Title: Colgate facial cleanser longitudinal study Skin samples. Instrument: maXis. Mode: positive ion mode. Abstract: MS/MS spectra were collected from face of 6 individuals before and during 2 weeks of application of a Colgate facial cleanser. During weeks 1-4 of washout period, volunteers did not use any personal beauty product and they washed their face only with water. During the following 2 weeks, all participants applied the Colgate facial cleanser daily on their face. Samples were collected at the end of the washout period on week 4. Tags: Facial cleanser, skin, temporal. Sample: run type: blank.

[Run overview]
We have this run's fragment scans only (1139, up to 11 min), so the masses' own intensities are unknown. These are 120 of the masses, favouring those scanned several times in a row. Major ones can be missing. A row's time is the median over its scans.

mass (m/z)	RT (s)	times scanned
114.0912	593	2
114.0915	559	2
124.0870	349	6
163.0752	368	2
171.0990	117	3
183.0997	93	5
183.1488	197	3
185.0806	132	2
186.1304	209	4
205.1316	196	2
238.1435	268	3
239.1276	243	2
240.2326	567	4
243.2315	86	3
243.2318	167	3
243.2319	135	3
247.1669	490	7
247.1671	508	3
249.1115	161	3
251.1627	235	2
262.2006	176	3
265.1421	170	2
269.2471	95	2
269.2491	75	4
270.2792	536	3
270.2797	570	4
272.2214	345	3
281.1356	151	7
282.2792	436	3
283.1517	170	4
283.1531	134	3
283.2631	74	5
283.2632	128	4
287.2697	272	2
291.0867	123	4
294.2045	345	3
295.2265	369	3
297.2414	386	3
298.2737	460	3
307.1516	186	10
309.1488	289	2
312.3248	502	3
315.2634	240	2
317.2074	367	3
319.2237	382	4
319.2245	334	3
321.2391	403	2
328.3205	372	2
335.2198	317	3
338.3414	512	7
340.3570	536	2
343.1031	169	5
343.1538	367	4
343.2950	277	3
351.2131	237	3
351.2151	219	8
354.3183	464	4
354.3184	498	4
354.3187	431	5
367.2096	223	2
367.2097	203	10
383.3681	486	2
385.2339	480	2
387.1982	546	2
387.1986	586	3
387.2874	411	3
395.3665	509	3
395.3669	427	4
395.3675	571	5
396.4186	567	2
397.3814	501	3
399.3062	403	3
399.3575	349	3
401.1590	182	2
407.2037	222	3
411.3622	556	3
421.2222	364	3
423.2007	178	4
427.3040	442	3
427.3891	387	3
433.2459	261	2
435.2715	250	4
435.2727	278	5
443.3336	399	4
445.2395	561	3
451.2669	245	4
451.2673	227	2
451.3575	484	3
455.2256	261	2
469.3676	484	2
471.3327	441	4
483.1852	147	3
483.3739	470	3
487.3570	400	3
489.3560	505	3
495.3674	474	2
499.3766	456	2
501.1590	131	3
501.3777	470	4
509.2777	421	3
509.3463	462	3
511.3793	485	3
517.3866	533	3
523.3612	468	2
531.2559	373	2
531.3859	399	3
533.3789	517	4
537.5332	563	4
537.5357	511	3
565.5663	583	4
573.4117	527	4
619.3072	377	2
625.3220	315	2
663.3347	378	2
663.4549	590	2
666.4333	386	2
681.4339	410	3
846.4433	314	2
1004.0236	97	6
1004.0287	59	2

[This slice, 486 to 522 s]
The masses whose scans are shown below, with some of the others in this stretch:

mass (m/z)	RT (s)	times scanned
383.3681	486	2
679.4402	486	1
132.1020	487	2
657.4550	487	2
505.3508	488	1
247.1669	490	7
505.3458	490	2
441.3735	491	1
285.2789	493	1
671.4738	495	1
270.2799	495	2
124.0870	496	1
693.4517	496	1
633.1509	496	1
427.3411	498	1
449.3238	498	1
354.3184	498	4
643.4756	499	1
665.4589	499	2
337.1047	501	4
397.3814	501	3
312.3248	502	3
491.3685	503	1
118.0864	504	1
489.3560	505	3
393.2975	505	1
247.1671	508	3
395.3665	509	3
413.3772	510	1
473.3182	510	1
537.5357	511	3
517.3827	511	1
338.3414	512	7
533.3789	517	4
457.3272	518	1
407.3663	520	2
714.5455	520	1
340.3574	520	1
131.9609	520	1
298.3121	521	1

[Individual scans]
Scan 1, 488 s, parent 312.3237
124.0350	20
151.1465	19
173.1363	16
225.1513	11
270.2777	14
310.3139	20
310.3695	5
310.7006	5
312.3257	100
Precursor loses C3H6 to 270.2777. Best ion formula, uncertain: C20H42NO+. A better scan would help confirm this.

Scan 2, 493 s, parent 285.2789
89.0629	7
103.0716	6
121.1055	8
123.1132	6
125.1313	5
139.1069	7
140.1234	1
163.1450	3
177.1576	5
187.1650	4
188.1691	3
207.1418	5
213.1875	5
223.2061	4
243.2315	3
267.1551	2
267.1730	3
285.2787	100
Precursor loses C3H6 to 243.2315. Best ion formula, uncertain: C18H37O2+.

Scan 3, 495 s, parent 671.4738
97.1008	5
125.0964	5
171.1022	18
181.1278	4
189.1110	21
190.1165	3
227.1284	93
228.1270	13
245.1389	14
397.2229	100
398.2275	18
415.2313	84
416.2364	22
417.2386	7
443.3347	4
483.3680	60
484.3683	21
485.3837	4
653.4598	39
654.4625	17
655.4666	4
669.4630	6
Precursor loses H2O to 653.4598. Fragment formulas: 397.2229 C21H33O7+, 227.1284 C12H19O4+. Best ion formula, uncertain: C37H67O10+.

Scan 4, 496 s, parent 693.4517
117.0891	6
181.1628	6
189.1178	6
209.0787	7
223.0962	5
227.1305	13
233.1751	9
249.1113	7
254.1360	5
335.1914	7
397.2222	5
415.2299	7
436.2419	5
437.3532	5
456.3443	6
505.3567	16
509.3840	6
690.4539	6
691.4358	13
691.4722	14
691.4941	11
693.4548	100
The ion is C37H66NaO10+. A better scan would help confirm this.

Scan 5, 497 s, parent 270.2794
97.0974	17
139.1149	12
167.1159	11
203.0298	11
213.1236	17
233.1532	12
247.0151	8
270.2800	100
The ion is C17H36NO+. A better scan would help confirm this.

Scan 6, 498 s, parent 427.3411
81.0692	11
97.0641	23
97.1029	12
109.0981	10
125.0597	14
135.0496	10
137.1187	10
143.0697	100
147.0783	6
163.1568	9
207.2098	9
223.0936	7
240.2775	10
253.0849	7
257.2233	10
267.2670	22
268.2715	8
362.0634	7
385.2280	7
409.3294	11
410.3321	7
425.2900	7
Precursor loses H2O to 409.3294. Best ion formula, uncertain: C25H47O5+.

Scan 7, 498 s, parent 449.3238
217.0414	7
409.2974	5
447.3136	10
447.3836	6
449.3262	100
Best ion formula, uncertain: C25H46NaO5+. Another ion of the same compound would help confirm this.

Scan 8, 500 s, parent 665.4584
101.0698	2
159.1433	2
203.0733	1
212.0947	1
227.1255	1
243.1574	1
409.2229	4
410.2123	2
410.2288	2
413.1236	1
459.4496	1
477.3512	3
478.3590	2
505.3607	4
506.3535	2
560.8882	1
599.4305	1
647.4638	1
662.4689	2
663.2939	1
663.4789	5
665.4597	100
The ion is C36H66NaO9+. Another ion of the same compound would help confirm this.

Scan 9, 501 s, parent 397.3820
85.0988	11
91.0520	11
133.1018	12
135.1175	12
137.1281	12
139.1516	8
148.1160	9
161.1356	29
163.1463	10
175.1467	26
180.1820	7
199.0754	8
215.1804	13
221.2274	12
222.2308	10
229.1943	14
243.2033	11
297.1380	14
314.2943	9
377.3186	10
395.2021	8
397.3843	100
Best ion formula, uncertain: C29H49+. A better scan would help confirm this.

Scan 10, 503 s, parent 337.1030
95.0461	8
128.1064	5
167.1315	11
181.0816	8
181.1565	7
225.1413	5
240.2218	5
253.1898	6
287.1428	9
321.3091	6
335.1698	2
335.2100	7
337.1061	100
Best ion formula, uncertain: C18H18NaO5+. A better scan would help confirm this.

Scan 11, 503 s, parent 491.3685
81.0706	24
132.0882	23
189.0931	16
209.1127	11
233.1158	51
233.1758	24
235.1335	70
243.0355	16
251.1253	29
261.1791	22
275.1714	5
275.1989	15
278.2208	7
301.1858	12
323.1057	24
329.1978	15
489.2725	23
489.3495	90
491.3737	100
Best ion formula, uncertain: C30H51O5+. A better scan would help confirm this.

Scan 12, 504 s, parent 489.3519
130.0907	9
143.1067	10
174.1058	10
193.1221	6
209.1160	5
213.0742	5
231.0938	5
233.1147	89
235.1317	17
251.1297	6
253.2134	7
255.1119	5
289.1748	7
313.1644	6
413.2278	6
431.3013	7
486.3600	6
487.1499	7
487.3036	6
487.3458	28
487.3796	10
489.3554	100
Best ion formula, uncertain: C30H49O5+. A better scan would help confirm this.

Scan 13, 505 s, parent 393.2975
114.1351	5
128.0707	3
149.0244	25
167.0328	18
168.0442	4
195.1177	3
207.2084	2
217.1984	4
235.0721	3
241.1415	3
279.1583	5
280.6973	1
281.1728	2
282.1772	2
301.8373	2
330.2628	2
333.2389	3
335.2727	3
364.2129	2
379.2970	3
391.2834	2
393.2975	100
The ion is C24H41O4+. A better scan would help confirm this.

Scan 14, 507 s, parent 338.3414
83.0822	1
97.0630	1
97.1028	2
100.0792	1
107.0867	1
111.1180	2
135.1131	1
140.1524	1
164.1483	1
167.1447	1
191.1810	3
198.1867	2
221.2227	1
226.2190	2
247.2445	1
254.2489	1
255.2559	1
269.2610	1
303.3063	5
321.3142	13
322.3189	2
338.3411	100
Precursor loses NH3 to 321.3142, H2O + NH3 to 303.3063. Fragment formulas: 321.3142 C22H41O+, 303.3063 C22H39+, 254.2489 C16H32NO+. Probably FA 22:1 amide, C22H43NO, as [M+H]+.

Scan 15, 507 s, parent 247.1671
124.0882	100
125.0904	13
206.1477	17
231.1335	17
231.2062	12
The ion is C12H19N6+. A better scan would help confirm this.

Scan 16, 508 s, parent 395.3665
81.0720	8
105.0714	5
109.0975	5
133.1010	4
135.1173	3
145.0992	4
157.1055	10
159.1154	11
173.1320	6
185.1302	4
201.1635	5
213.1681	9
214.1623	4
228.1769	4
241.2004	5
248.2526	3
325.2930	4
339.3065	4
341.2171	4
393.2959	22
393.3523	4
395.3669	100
Best ion formula, uncertain: C29H47+. A better scan would help confirm this.

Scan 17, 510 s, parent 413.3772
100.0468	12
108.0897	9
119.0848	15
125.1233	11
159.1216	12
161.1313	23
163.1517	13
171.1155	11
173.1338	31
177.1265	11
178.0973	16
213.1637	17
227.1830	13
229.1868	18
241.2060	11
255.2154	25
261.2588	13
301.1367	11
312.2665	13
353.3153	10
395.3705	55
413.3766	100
The ion is C29H49O+.

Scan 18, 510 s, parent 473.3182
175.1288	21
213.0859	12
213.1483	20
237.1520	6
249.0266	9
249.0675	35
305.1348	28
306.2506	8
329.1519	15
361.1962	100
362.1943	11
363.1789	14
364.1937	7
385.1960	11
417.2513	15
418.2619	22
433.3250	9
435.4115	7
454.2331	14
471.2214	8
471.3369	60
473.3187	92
The ion is C29H46O3P+. A better scan would help confirm this.

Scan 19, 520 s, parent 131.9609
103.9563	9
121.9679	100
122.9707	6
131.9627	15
Likely inorganic or metal-containing ion.

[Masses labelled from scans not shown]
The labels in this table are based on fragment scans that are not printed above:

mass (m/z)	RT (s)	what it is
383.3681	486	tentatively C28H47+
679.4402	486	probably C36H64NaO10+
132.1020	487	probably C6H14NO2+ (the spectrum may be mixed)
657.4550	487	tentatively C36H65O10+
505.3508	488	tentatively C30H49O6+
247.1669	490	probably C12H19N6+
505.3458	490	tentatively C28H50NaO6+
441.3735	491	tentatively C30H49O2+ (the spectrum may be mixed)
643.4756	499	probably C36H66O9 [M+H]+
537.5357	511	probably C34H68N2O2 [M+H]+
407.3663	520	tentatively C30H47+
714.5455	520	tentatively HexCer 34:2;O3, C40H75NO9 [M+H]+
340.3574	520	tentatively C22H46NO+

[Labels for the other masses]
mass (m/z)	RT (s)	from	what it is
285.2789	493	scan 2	tentatively C18H37O2+
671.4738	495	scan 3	tentatively C37H67O10+
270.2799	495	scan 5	probably C17H36NO+
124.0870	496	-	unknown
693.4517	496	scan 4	probably C37H66NaO10+
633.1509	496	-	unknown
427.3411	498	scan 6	tentatively C25H47O5+
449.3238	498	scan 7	tentatively C25H46NaO5+
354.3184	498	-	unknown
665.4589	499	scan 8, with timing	probably [M+Na]+ of the molecule that gives 643.4756 (C36H66O9)
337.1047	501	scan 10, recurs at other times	tentatively C18H18NaO5+ (perhaps background, or a peak's tail)
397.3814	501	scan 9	tentatively C29H49+
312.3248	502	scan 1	tentatively C20H42NO+
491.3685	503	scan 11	tentatively C30H51O5+
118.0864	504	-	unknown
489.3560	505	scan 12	tentatively C30H49O5+
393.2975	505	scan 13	probably C24H41O4+
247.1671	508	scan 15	probably C12H19N6+
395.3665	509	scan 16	tentatively C29H47+
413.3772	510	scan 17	probably C29H49O+
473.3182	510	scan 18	probably C29H46O3P+
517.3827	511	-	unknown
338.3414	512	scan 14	likely FA 22:1 amide, C22H43NO [M+H]+, usually a lab contaminant
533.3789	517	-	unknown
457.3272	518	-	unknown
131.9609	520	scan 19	probably an inorganic or metal-containing ion
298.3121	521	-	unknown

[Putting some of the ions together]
- At 499 s, 2 masses probably come from one molecule, C36H66O9: 643.4756 [M+H]+ and 665.4589 [M+Na]+.